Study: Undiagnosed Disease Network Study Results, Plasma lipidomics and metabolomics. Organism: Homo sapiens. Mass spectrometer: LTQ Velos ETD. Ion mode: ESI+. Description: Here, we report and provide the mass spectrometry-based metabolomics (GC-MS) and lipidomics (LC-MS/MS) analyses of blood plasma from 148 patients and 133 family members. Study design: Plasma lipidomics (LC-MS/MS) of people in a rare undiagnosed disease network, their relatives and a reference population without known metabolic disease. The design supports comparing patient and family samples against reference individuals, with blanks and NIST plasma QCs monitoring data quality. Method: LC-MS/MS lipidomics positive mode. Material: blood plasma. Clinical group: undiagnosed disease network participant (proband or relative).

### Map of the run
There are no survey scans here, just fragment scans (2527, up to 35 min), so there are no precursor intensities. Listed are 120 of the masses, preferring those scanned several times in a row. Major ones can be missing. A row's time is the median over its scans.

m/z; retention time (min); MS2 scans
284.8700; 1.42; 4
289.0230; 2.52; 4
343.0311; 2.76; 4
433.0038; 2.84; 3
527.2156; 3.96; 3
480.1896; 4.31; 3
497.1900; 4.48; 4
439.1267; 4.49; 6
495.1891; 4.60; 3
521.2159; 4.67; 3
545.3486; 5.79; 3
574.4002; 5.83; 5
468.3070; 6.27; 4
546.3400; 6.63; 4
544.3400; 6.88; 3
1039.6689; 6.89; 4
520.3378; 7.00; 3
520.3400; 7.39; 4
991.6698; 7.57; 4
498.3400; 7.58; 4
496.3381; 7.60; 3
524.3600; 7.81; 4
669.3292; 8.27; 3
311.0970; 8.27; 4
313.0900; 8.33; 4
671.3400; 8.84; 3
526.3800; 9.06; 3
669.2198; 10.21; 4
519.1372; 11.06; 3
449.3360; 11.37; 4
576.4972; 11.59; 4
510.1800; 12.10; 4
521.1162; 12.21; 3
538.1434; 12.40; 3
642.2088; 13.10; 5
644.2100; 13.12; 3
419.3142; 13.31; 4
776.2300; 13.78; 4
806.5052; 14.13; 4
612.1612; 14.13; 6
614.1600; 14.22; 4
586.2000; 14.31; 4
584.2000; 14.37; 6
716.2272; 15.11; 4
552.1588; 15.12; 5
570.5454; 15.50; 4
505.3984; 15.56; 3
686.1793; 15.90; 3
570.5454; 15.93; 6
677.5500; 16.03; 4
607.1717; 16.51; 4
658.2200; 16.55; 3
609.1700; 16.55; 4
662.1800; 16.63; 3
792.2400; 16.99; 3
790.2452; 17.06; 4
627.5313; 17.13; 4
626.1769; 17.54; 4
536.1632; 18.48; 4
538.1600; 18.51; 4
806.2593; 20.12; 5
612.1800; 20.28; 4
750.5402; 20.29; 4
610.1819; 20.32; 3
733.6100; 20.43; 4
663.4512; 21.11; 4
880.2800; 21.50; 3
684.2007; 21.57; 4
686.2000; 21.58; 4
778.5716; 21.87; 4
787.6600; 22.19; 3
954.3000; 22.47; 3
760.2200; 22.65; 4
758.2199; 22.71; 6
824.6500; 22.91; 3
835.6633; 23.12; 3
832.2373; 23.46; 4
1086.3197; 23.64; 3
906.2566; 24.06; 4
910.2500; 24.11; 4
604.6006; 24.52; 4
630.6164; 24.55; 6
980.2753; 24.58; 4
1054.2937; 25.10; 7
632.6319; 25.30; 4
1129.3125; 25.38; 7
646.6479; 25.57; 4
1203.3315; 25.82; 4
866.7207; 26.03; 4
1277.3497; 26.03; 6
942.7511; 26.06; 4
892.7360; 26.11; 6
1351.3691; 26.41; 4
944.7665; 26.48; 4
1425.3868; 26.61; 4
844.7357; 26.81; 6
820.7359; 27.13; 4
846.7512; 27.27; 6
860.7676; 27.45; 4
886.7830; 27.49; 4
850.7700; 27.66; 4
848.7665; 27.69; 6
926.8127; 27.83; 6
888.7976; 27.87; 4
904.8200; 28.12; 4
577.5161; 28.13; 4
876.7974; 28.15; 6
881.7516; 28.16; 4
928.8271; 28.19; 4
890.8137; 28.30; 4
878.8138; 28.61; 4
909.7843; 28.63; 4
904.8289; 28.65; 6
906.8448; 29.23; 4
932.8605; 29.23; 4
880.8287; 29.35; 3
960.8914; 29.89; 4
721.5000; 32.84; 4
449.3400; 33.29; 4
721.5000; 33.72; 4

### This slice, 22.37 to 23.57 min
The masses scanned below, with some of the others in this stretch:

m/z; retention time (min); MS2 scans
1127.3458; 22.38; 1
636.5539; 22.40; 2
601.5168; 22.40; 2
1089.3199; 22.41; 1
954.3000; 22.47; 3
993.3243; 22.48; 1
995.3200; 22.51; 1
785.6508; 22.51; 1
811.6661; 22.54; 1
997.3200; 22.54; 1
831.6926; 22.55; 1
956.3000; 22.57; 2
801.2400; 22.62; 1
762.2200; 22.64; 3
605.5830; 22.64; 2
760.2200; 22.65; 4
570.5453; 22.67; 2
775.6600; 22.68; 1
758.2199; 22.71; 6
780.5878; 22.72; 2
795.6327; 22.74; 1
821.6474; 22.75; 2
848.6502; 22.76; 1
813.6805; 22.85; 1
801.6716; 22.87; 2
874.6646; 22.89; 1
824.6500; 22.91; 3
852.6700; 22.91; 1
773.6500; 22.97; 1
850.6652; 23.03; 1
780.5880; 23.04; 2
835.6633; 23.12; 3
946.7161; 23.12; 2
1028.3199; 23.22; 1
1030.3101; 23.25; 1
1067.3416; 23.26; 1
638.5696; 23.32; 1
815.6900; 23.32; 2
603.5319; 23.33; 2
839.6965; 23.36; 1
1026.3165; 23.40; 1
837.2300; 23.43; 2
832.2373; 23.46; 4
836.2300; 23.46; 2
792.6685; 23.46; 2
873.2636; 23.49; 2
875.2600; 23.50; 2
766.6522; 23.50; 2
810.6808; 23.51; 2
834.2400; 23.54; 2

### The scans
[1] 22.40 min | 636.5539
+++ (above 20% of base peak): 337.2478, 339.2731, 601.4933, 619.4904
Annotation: Tentative composition C39H74NO5+. This scan alone may not settle the call. Some main peaks are unassigned, so the spectrum may be mixed.

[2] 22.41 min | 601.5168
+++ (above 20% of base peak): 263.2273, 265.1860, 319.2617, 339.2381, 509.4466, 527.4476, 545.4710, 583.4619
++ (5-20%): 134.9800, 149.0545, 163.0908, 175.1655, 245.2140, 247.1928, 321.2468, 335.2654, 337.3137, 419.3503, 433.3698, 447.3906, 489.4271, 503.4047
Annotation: Tentative composition C39H69O4+.

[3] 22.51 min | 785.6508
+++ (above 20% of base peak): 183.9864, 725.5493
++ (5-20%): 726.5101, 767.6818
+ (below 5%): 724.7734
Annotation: Tentative composition C45H90N2O6P+. This scan alone may not settle the call.

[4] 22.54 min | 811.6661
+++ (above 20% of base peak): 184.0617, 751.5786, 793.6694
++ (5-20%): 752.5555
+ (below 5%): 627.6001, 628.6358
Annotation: Composition C47H92N2O6P+; not identified further. This scan alone may not settle the call.

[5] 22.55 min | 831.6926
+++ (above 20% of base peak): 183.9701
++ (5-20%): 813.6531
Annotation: Tentative composition C47H96N2O7P+. This scan alone may not settle the call.

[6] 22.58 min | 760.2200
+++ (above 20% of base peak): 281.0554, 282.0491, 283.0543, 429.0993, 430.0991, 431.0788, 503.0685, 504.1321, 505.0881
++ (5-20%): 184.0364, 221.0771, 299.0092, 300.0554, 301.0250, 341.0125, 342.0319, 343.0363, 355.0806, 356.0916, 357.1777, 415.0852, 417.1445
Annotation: Likely siloxane background ion. This scan alone may not settle the call. Estimated probability 0.93.

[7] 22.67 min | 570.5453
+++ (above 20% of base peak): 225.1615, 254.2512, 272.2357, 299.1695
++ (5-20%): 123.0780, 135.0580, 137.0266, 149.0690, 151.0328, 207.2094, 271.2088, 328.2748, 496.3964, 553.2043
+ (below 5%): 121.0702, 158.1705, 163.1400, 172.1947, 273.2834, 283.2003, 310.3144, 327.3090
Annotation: Tentative composition C35H72NO4+. This scan alone may not settle the call.

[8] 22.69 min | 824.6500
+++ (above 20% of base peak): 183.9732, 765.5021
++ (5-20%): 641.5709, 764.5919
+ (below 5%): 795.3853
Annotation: Tentative composition C48H91NO7P+. Some main peaks are unassigned, so the spectrum may be mixed.

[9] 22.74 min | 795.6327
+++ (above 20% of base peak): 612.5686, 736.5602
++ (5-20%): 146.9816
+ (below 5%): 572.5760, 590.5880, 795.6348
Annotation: C44H89N2NaO6P+; most likely C44H89N2O6P as [M+Na]+. No structure assigned. Estimated probability 0.76. Class: Sphingolipids.
Peak assignments: 146.9816 C2H5NaO4P+; 736.5602 C41H80NNaO6P+ (C3H9N lost); 795.6348 C44H89N2NaO6P+ precursor

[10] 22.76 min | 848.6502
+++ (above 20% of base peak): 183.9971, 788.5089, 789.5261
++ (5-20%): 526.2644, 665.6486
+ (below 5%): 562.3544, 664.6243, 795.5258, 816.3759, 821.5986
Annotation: Tentative composition C50H91NO7P+. This scan alone may not settle the call. Some main peaks are unassigned, so the spectrum may be mixed.

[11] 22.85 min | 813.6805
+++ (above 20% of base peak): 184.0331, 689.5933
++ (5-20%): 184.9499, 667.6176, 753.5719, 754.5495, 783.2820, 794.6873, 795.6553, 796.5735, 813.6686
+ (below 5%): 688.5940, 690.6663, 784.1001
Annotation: Composition C47H94N2O6P+; not identified further. This scan alone may not settle the call. Some main peaks are unassigned, so the spectrum may be mixed.

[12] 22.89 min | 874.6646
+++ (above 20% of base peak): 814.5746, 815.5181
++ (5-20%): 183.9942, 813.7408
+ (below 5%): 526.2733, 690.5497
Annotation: Tentative composition C52H93NO7P+. This scan alone may not settle the call. Some main peaks are unassigned, so the spectrum may be mixed.

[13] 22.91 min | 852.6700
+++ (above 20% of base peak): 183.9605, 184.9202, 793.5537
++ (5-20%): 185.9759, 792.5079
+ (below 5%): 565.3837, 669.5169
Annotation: Tentative composition C50H93NO7P+. What was isolated is the M+2 isotope of that ion.

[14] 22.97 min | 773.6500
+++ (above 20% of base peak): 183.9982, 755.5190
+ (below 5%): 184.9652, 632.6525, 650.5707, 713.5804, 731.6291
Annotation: Tentative composition C44H90N2O6P+. Some main peaks are unassigned, so the spectrum may be mixed.

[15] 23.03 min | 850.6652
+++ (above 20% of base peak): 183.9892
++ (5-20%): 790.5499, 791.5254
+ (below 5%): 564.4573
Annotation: Tentative composition C50H93NO7P+. This scan alone may not settle the call.

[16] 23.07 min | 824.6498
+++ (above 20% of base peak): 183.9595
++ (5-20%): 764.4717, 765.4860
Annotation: Tentative composition C48H91NO7P+. This scan alone may not settle the call. Some main peaks are unassigned, so the spectrum may be mixed.

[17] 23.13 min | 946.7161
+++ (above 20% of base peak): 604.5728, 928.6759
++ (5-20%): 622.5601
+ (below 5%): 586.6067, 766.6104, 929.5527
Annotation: Tentative composition C52H100NO13+. This scan alone may not settle the call.

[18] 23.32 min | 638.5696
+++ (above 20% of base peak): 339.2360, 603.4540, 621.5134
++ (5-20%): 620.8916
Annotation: Tentative composition C39H76NO5+. This scan alone may not settle the call. Some main peaks are unassigned, so the spectrum may be mixed.

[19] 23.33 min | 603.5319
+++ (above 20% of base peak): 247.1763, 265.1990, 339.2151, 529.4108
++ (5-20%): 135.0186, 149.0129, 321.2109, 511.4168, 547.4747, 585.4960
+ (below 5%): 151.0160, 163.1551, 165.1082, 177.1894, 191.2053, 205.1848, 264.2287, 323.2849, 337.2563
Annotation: Composition C39H71O4+; not identified further. This scan alone may not settle the call. Some main peaks are unassigned, so the spectrum may be mixed.

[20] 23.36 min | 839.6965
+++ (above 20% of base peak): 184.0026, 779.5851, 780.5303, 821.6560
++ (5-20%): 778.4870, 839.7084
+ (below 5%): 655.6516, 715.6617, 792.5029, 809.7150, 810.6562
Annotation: Composition C49H96N2O6P+; not identified further. This scan alone may not settle the call.

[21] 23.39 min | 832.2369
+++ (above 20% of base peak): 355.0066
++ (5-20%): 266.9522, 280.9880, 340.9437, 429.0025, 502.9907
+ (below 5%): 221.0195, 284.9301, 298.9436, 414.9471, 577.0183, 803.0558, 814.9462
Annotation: Likely siloxane background ion. This scan alone may not settle the call. Estimated probability 0.93.

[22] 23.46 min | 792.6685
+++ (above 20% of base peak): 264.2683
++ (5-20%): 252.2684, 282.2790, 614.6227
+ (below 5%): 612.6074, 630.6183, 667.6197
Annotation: Probably HexCer 42:2;O2, C48H91NO8, as [M+H-H2O]+. Estimated probability 0.82.
Peak assignments: 252.2684 C17H34N+; 264.2683 C18H34N+; 282.2790 C18H36NO+; 614.6227 C42H80NO+

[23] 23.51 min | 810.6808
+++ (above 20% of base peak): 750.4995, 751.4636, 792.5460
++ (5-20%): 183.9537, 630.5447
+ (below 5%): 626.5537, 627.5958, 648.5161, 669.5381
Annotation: Tentative composition C48H92NO8+. This scan alone may not settle the call. Some main peaks are unassigned, so the spectrum may be mixed.

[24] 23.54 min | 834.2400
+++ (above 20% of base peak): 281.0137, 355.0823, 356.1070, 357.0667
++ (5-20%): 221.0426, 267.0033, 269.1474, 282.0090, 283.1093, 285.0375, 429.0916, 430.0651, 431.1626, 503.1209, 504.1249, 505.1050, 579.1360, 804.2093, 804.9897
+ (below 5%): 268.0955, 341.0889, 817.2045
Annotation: Likely siloxane background ion. This scan alone may not settle the call. Estimated probability 0.93.

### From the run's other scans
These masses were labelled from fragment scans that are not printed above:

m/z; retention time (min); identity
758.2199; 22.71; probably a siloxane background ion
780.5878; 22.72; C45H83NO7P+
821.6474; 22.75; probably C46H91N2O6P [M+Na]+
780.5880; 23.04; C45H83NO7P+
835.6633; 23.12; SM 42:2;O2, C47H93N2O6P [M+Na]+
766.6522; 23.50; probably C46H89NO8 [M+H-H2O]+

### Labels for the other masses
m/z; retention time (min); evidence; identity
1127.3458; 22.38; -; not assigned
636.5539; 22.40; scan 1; tentatively C39H74NO5+ (the spectrum may be mixed)
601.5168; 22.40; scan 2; tentatively C39H69O4+
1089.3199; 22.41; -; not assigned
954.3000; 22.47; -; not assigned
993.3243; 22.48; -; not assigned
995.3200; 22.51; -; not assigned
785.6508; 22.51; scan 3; tentatively C45H90N2O6P+
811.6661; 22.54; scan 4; probably C47H92N2O6P+
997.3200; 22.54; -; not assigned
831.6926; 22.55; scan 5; tentatively C47H96N2O7P+
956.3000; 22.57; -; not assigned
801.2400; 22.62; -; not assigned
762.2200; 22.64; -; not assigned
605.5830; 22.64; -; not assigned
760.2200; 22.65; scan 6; probably a siloxane background ion
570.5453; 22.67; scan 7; tentatively C35H72NO4+
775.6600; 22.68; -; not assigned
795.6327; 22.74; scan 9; probably C44H89N2O6P [M+Na]+
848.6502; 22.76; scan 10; tentatively C50H91NO7P+ (the spectrum may be mixed)
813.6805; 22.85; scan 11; probably C47H94N2O6P+ (the spectrum may be mixed)
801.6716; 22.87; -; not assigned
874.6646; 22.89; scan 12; tentatively C52H93NO7P+ (the spectrum may be mixed)
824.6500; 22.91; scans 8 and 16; tentatively C48H91NO7P+ (the spectrum may be mixed)
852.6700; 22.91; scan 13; perhaps an isotope peak of C50H93NO7P+
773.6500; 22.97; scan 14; tentatively C44H90N2O6P+ (the spectrum may be mixed)
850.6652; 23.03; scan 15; tentatively C50H93NO7P+
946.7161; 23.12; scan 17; tentatively C52H100NO13+
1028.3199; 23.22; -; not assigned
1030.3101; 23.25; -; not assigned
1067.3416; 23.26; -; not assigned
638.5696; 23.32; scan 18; tentatively C39H76NO5+ (the spectrum may be mixed)
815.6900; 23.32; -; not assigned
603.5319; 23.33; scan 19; probably C39H71O4+ (the spectrum may be mixed)
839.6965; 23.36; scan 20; probably C49H96N2O6P+
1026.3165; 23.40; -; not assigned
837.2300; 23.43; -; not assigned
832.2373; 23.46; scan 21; probably a siloxane background ion
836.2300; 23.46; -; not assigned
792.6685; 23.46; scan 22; likely HexCer 42:2;O2, C48H91NO8 [M+H-H2O]+
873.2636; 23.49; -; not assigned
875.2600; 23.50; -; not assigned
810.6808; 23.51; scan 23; tentatively C48H92NO8+ (the spectrum may be mixed)
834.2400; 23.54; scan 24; probably a siloxane background ion